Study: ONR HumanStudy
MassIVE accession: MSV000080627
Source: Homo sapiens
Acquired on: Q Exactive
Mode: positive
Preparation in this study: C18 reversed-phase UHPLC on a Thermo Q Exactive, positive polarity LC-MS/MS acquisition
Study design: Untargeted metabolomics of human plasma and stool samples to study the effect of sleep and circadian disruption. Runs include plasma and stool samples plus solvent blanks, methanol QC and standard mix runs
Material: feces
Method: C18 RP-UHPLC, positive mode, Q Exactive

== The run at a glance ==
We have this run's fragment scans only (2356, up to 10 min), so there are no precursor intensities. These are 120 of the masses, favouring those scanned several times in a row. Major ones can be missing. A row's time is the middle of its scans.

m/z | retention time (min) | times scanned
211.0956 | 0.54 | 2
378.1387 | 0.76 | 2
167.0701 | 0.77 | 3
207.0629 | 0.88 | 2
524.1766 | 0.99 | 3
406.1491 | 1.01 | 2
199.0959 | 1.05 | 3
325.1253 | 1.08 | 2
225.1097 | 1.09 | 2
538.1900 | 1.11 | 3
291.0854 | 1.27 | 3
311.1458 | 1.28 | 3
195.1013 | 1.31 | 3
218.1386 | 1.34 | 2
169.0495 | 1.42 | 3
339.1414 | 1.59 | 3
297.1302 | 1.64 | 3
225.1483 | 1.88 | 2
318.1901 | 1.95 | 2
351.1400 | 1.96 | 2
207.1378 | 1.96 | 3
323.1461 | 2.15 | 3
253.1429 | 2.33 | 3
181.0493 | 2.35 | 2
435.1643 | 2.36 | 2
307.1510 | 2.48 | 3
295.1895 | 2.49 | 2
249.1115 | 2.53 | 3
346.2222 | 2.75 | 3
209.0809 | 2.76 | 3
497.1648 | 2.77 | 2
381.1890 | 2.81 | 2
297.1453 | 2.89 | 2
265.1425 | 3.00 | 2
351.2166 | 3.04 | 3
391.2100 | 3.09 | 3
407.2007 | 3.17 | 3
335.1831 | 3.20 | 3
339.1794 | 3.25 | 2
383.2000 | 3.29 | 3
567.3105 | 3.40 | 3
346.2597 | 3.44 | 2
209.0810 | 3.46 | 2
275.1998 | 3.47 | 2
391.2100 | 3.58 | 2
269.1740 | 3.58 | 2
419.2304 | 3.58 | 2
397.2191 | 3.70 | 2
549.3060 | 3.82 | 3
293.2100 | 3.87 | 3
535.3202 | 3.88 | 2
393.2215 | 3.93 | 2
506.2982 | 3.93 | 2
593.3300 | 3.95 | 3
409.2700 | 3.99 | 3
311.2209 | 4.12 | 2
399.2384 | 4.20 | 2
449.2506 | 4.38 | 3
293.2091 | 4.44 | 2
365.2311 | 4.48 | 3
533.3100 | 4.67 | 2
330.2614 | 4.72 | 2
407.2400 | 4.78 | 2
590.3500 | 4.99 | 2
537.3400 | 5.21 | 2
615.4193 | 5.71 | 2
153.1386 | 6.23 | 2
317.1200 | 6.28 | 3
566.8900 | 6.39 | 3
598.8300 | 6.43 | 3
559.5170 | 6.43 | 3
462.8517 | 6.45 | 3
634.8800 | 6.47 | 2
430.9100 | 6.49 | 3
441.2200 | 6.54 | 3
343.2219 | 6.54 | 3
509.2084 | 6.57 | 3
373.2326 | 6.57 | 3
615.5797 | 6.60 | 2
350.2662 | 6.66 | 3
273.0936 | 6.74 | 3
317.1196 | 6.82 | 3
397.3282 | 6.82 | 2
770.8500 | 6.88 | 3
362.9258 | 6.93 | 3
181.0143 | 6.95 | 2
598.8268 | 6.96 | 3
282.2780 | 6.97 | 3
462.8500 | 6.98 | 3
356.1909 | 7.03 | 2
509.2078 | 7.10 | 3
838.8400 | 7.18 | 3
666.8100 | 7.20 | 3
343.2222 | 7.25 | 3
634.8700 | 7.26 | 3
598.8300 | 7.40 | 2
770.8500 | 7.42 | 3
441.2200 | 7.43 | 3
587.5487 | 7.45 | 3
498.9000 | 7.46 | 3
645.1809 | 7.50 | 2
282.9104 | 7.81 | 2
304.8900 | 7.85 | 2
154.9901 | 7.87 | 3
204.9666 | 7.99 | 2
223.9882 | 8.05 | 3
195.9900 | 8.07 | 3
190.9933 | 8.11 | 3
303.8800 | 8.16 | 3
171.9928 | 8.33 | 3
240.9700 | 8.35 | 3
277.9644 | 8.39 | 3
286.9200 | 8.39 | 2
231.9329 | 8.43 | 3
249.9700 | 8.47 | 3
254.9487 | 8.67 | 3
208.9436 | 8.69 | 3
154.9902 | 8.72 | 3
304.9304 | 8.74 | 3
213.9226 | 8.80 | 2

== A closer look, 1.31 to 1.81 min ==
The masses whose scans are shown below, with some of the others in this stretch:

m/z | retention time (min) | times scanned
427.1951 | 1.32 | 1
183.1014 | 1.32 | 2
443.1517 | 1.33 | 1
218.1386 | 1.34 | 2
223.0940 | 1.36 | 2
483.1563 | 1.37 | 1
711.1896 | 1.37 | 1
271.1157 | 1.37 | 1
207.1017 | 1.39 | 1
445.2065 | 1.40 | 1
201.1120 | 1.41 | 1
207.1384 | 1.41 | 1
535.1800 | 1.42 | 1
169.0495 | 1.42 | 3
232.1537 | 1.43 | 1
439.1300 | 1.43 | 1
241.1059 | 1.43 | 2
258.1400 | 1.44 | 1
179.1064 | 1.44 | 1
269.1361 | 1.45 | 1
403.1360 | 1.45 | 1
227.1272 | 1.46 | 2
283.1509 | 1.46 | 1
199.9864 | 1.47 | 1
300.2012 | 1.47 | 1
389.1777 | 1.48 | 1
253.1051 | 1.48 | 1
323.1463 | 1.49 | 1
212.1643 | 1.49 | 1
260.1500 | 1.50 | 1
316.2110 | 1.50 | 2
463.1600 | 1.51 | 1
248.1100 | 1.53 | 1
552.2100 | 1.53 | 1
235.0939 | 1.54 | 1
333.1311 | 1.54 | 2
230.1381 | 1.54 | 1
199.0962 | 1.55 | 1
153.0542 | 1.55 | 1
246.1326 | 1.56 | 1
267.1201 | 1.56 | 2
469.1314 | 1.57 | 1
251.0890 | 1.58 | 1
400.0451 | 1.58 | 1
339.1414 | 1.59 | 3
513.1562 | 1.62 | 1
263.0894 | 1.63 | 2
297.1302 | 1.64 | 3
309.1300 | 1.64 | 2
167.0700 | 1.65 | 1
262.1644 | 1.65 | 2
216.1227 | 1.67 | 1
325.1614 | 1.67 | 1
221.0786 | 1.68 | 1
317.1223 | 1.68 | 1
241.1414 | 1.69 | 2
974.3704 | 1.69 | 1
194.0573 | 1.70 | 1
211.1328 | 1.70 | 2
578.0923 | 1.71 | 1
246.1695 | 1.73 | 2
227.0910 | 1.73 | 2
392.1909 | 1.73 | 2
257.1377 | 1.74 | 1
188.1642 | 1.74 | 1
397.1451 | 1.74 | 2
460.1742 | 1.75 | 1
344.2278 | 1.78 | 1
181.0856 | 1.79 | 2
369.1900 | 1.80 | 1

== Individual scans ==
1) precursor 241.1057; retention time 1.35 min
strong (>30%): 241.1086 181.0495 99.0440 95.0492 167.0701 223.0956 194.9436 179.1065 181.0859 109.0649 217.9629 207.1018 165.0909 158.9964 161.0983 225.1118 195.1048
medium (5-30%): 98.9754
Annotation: Best ion formula, uncertain: C12H17O5+. (p = 0.67).
Peaks:
  241.1086: C12H17O5+ precursor
  223.0956: C12H15O4+
  181.0859: C10H13O3+
  181.0495: C9H9O4+
  179.1065: C11H15O2+
  167.0701: C9H11O3+
  165.0909: C10H13O2+
  109.0649: C7H9O+
  99.0440: C5H7O2+
  95.0492: C6H7O+

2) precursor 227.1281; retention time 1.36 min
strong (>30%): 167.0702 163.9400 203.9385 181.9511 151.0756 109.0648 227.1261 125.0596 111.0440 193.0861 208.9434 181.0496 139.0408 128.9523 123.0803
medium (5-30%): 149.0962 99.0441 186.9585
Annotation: Best ion formula, uncertain: C12H19O4+.

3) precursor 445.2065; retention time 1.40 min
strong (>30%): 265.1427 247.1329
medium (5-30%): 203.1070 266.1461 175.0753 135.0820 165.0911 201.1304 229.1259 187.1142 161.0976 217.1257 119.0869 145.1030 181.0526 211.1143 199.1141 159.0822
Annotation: Ion C21H33O10+, likely [M+H]+ of C21H32O10; structure open. (p = 0.91). Likely class: Prenol lipids. A better scan would help confirm this.
Peaks:
  265.1427: C15H21O4+
  247.1329: C15H19O3+
  203.1070: C13H15O2+
  175.0753: C11H11O2+
  165.0911: C10H13O2+
  119.0869: C9H11+
Candidates for C21H32O10 [M+H]+, with the chance of each:
  42% dihydrophaseic acid 4-O-glucoside, CC(C=CC1(O)C2(C)COC1(C)CC(OC1OC(CO)C(O)C(O)C1O)C2)=CC(=O)O
  4% CC1C2(OC3OC(CO)C(O)C(O)C3O)CC34CC(=O)OC3(CC(O)C4C)C1(C)CO2
  54% not listed

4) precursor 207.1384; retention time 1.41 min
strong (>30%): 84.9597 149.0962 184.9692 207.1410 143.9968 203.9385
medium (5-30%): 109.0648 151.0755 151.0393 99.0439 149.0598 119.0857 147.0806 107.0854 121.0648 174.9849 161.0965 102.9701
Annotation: Neutral losses: C2H6O to 161.0965, C4H8 to 151.0755. Low-mass fragments fit 119.0857 C9H11+, 107.0854 C8H11+. No formula scored well. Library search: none.

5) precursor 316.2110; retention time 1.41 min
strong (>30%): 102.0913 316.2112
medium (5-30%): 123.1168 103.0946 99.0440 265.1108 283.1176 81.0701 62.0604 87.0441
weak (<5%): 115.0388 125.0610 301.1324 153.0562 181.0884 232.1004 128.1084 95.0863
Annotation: Ion C16H30NO5+, likely [M+H]+ of C16H29NO5; structure open. (p = 0.86).
Peaks:
  316.2112: C16H30NO5+ precursor
  123.1168: C9H15+
  115.0388: C5H7O3+
  102.0913: C5H12NO+
  99.0440: C5H7O2+
  87.0441: C4H7O2+
  81.0701: C6H9+
  62.0604: C2H8NO+
Candidates for C16H29NO5 [M+H]+, with the chance of each:
  11% COC(=O)CCC(=O)OCCN1C(C)(C)CC(O)CC1(C)C
  3% CC1(C)CC(OC(=O)CCCC(=O)O)CC(C)(C)N1CCO (in silico)
  3% COC(=O)CCC(=O)OC1CC(C)(C)N(CCO)C(C)(C)C1 (in silico)
  83% not listed

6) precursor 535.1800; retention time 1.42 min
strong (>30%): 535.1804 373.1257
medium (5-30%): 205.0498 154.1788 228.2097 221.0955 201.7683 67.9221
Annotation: Ion C24H32NaO12+, likely [M+Na]+ of C24H32O12; structure open. A better scan would help confirm this. (p = 0.86).
Peaks:
  535.1804: C24H32NaO12+ precursor
  373.1257: C18H22NaO7+
  205.0498: C11H9O4+

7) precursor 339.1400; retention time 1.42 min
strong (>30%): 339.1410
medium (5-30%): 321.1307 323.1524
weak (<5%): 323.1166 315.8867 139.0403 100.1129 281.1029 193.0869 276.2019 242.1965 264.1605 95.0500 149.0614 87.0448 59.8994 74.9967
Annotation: Neutral losses: H2O to 321.1307. Low-mass fragments fit 100.1129 C6H14N+, 95.0500 C6H7O+, 87.0448 C4H7O2+. No formula scored well. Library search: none.

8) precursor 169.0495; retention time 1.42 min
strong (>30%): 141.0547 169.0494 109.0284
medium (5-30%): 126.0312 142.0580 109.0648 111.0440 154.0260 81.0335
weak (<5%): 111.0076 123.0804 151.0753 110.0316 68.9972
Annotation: Ion C8H9O4+, likely [M+H]+ of C8H8O4; structure open. (p = 0.83).
Peaks:
  169.0494: C8H9O4+ precursor
  141.0547: C7H9O3+
  111.0440: C6H7O2+
  111.0076: C5H3O3+
  109.0284: C6H5O2+
  81.0335: C5H5O+

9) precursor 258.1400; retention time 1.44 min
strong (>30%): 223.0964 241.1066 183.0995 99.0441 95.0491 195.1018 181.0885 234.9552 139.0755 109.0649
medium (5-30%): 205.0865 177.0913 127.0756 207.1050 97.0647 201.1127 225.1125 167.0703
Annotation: No formula scored well. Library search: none.

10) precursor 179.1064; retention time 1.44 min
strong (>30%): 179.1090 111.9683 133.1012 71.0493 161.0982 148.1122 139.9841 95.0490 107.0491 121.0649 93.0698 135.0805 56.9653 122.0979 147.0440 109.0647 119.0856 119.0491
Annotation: Neutral losses: C2H4O2 to 119.0856. Low-mass fragments fit 119.0856 C9H11+, 93.0698 C7H9+. No formula scored well. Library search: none.

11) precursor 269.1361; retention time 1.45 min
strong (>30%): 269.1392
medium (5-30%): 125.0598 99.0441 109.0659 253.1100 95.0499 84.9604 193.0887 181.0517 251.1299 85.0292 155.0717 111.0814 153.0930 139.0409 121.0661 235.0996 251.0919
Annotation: Best ion formula, uncertain: C14H21O5+. This spectrum alone may not be enough to confirm it. (p = 0.61).
Peaks:
  269.1392: C14H21O5+ precursor
  125.0598: C7H9O2+
  121.0661: C8H9O+
  111.0814: C7H11O+
  109.0659: C7H9O+
  99.0441: C5H7O2+
  95.0499: C6H7O+
  85.0292: C4H5O2+

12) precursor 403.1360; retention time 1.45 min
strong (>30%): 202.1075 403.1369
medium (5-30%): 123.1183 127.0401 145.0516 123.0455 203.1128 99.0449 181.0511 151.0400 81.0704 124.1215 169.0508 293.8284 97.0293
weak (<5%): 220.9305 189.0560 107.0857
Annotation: Low-mass fragments fit 99.0449 C5H7O2+, 97.0293 C5H5O2+, 81.0704 C6H9+. No formula scored well. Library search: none.

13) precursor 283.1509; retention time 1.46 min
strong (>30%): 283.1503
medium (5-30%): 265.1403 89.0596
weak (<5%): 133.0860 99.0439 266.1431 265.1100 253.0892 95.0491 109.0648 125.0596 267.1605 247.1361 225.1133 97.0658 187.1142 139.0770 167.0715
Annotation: Best ion formula, uncertain: C13H24NaO5+. A better scan would help confirm this. (p = 0.85).
Peaks:
  283.1503: C13H24NaO5+ precursor
  265.1403: C13H22NaO4+
  125.0596: C7H9O2+
  109.0648: C7H9O+
  99.0439: C5H7O2+
  97.0658: C6H9O+
  95.0491: C6H7O+
  89.0596: C4H9O2+

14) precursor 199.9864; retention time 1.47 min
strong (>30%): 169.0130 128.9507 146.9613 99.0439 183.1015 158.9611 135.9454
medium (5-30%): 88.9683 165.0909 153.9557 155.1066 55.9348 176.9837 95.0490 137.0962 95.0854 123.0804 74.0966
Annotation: Likely metal adduct ion. (p = 0.62)

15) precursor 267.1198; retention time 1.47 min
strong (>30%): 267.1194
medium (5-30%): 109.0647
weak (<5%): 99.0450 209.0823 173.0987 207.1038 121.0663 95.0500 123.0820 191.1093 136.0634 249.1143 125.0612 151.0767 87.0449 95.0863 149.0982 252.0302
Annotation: Best ion formula, uncertain: C12H20NaO5+.

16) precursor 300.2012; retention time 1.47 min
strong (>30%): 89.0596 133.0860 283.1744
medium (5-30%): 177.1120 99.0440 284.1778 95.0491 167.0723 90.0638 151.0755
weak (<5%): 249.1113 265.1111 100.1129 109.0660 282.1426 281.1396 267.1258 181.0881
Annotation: Likely Hexaethylene glycol, OCCOCCOCCOCCOCCOCCO (C12H26O7, [M+NH4]+). (p = 0.87). Likely class: Organooxygen compounds.
Peaks:
  283.1744: C12H27O7+
  151.0755: C9H11O2+
  99.0440: C5H7O2+
  95.0491: C6H7O+
  89.0596: C4H9O2+ (*CCOCCO)
Candidates for C12H26O7 [M+NH4]+, with the chance of each:
  87% Hexaethylene glycol, OCCOCCOCCOCCOCCOCCO
  13% not listed

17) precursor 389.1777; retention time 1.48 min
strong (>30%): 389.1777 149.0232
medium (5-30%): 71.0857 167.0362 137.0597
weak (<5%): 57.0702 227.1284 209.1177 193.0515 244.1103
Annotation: Low-mass fragments fit 71.0857 C5H11+, 57.0702 C4H9+. Formula candidates: C22H29O4S+ 0.42. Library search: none.

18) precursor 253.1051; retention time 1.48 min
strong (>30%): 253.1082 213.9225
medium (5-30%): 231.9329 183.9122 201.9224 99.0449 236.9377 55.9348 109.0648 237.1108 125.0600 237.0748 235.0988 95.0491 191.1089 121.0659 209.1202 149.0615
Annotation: Low-mass fragments fit 99.0449 C5H7O2+. No formula scored well. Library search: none.

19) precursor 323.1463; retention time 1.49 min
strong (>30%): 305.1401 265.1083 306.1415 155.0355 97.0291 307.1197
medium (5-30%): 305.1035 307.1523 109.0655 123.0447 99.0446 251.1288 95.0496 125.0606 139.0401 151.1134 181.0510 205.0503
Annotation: Low-mass fragments fit 125.0606 C7H9O2+, 109.0655 C7H9O+. No formula scored well. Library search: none.

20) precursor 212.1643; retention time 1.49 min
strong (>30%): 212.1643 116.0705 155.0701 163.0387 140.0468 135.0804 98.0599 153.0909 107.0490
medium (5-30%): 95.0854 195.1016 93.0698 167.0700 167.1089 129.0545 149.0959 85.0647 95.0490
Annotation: Ion C12H22NO2+, likely [M+H]+ of C12H21NO2; structure open. A better scan would help confirm this. (p = 0.75).
Peaks:
  212.1643: C12H22NO2+ precursor
  116.0705: C5H10NO2+
  107.0490: C7H7O+
  98.0599: C5H8NO+
  95.0854: C7H11+
  95.0490: C6H7O+
  93.0698: C7H9+
  85.0647: C5H9O+

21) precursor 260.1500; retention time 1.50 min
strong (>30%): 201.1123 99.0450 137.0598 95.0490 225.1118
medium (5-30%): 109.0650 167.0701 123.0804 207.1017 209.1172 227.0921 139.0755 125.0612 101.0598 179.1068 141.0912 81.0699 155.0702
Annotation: Best ion formula, uncertain: C12H22NO5+. (p = 0.63).
Peaks:
  225.1118: C12H17O4+
  207.1017: C12H15O3+
  201.1123: C10H17O4+
  179.1068: C11H15O2+
  167.0701: C9H11O3+
  155.0702: C8H11O3+
  141.0912: C8H13O2+
  139.0755: C8H11O2+
  137.0598: C8H9O2+
  109.0650: C7H9O+
  101.0598: C5H9O2+
  99.0450: C5H7O2+
  95.0490: C6H7O+
  81.0699: C6H9+

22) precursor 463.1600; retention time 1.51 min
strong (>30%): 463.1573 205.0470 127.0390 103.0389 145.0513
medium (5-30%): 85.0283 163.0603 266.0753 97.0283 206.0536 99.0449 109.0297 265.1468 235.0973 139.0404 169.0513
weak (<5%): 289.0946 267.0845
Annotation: Ion C21H28NaO10+, likely [M+Na]+ of C21H28O10; structure open. A better scan would help confirm this. (p = 0.74).
Peaks:
  463.1573: C21H28NaO10+ precursor
  235.0973: C13H15O4+
  205.0470: C9H10NaO4+
  163.0603: C6H11O5+
  127.0390: C6H7O3+
  109.0297: C6H5O2+
  103.0389: C4H7O3+
  99.0449: C5H7O2+
  97.0283: C5H5O2+
  85.0283: C4H5O2+
Candidates for C21H28O10 [M+Na]+, with the chance of each:
  15% COc1cc(C(O)C(CO)Oc2c(OC)cc(C(O)C(O)CO)cc2OC)ccc1O
  85% not listed

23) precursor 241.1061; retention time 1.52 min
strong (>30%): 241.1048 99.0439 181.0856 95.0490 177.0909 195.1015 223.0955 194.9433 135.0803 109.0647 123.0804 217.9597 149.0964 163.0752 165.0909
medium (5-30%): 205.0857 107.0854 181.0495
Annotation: Best ion formula, uncertain: C12H17O5+. A better scan would help confirm this. (p = 0.75).
Peaks:
  241.1048: C12H17O5+ precursor
  223.0955: C12H15O4+
  205.0857: C12H13O3+
  195.1015: C11H15O3+
  181.0856: C10H13O3+
  181.0495: C9H9O4+
  177.0909: C11H13O2+
  165.0909: C10H13O2+
  163.0752: C10H11O2+
  109.0647: C7H9O+
  107.0854: C8H11+
  99.0439: C5H7O2+
  95.0490: C6H7O+

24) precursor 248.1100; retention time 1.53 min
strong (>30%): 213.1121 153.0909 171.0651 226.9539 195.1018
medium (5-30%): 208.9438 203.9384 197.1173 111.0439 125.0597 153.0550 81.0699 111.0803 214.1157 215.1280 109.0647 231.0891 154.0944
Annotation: Best ion formula, uncertain: C13H15N2O3+. What was isolated is the M+1 isotope of that ion.

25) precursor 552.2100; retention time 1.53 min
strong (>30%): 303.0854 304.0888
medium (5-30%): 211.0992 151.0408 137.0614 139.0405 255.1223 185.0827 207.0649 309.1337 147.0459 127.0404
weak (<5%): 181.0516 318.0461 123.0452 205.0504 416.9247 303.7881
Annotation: Best ion formula, uncertain: C26H34NO12+. (p = 0.83).
Peaks:
  318.0461: C11H12NO10+
  309.1337: C16H21O6+
  303.0854: C16H15O6+
  255.1223: C13H19O5+
  207.0649: C11H11O4+
  205.0504: C11H9O4+
  123.0452: C7H7O2+

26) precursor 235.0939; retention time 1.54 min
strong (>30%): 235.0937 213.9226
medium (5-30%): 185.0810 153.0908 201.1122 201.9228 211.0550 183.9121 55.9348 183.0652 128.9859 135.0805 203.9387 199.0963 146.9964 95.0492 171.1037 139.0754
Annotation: Ion C11H16NaO4+, likely [M+Na]+ of C11H16O4; structure open.

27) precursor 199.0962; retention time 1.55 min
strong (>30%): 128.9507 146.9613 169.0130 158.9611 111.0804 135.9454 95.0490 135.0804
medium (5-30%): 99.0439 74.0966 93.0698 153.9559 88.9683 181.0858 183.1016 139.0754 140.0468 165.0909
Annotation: Ion formula C10H15O4+; adduct and structure open. A better scan would help confirm this. Much of the strong signal is not assigned to this ion.

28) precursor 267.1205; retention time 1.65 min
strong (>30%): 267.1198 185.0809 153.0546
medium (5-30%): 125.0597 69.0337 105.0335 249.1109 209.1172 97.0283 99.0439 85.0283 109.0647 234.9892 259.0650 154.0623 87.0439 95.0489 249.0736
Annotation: Ion C12H20NaO5+, likely [M+Na]+ of C12H20O5; structure open. A better scan would help confirm this. (p = 0.82).
Peaks:
  267.1198: C12H20NaO5+ precursor
  249.1109: C12H18NaO4+
  209.1172: C12H17O3+
  185.0809: C9H13O4+
  153.0546: C8H9O3+
  125.0597: C7H9O2+
  109.0647: C7H9O+
  105.0335: C7H5O+
  99.0439: C5H7O2+
  97.0283: C5H5O2+
  95.0489: C6H7O+
  87.0439: C4H7O2+
  85.0283: C4H5O2+
  69.0337: C4H5O+

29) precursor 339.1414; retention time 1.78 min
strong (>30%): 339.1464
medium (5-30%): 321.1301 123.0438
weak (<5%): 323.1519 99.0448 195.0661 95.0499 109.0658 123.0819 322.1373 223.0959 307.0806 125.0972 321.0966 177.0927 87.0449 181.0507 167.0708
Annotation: Neutral losses: H2O to 321.1301. Low-mass fragments fit 109.0658 C7H9O+, 99.0448 C5H7O2+, 95.0499 C6H7O+, 87.0449 C4H7O2+. No formula scored well. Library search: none.

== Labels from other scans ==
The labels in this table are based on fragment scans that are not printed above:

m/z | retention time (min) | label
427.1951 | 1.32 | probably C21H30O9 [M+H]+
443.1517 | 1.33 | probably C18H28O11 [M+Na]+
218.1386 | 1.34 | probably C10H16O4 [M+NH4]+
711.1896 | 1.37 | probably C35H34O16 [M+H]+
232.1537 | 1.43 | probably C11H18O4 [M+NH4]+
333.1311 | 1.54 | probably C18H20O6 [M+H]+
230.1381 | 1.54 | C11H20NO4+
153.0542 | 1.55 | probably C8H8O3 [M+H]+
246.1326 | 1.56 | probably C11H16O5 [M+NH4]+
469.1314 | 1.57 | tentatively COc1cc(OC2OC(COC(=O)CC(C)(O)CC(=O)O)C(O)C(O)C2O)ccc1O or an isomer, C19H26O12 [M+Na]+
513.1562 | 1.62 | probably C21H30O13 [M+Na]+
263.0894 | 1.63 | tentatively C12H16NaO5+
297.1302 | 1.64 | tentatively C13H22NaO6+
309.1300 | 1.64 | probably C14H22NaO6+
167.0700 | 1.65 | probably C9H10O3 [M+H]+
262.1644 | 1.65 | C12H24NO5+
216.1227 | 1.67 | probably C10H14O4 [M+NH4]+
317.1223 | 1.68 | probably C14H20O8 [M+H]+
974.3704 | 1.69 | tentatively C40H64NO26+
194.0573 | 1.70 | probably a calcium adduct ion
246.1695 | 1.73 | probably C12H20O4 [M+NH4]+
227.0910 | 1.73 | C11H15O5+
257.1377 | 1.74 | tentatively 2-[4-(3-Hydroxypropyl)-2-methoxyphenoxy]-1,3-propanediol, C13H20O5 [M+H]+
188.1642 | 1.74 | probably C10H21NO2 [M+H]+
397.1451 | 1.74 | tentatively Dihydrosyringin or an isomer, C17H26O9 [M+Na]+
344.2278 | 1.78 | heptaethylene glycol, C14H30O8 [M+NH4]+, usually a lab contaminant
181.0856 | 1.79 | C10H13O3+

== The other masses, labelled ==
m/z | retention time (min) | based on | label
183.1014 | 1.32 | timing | probably [M+H-H2O]+ of the molecule that gives 218.1386 (C10H16O4)
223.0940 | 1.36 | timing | probably [M+Na]+ of the molecule that gives 218.1386 (C10H16O4)
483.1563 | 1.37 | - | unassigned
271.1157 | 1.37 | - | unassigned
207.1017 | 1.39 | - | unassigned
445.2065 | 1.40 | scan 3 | probably C21H32O10 [M+H]+
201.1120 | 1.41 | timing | probably [M+H]+ of the molecule that gives 218.1386 (C10H16O4)
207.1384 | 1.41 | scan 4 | unassigned
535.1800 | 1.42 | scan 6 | probably C24H32O12 [M+Na]+
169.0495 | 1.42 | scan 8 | probably C8H8O4 [M+H]+
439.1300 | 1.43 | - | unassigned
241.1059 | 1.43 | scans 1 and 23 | tentatively C12H17O5+
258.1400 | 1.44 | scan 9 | unassigned
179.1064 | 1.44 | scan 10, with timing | probably [M+H-2H2O]+ of the molecule that gives 232.1537 (C11H18O4)
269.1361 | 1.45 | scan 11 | tentatively C14H21O5+
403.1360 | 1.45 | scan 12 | unassigned
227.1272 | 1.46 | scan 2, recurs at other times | tentatively C12H19O4+ (perhaps background, or a peak's tail)
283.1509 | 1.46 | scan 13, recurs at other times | tentatively C13H24NaO5+ (perhaps background, or a peak's tail)
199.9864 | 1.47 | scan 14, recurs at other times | probably a metal adduct ion (perhaps background, or a peak's tail)
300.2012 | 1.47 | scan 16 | likely Hexaethylene glycol, C12H26O7 [M+NH4]+, usually a lab contaminant
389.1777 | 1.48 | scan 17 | unassigned
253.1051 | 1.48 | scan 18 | unassigned
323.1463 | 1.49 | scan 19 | unassigned
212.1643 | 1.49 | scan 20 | probably C12H21NO2 [M+H]+
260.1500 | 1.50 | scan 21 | tentatively C12H22NO5+
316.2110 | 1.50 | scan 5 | probably C16H29NO5 [M+H]+
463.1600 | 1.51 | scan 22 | probably C21H28O10 [M+Na]+
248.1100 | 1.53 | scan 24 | perhaps an isotope peak of C13H15N2O3+
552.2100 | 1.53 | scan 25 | tentatively C26H34NO12+
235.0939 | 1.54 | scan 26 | probably C11H16O4 [M+Na]+
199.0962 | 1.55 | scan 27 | probably C10H15O4+ (the spectrum may be mixed)
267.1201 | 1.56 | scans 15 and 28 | probably C12H20O5 [M+Na]+
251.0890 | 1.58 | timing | probably [M+Na]+ of the molecule that gives 246.1326 (C11H16O5)
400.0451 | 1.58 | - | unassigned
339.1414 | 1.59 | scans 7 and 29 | unassigned
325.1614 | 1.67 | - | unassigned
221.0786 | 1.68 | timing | probably [M+Na]+ of the molecule that gives 216.1227 (C10H14O4)
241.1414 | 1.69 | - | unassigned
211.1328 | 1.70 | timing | probably [M+H-H2O]+ of the molecule that gives 246.1695 (C12H20O4)
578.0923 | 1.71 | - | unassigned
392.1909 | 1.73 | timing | probably [M+NH4]+ of the molecule that gives 397.1451 (tentatively Dihydrosyringin or an isomer)
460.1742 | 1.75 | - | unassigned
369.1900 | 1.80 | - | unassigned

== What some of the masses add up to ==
- At 1.34 min, 4 masses probably come from one molecule, C10H16O4: 218.1386 [M+NH4]+, 201.1120 [M+H]+, 223.0940 [M+Na]+ and 183.1014 [M+H-H2O]+.
- At 1.43 min, 2 masses probably come from one molecule, C11H18O4: 232.1537 [M+NH4]+ and 179.1064 [M+H-2H2O]+.
- At 1.56 min, 2 masses probably come from one molecule, C11H16O5: 246.1326 [M+NH4]+ and 251.0890 [M+Na]+.
- At 1.67 min, 2 masses probably come from one molecule, C10H14O4: 216.1227 [M+NH4]+ and 221.0786 [M+Na]+.
- At 1.73 min, 2 masses probably come from one molecule, C12H20O4: 246.1695 [M+NH4]+ and 211.1328 [M+H-H2O]+.
- At 1.74 min, 2 masses probably come from one molecule, tentatively Dihydrosyringin or an isomer (C17H26O9): 397.1451 [M+Na]+ and 392.1909 [M+NH4]+.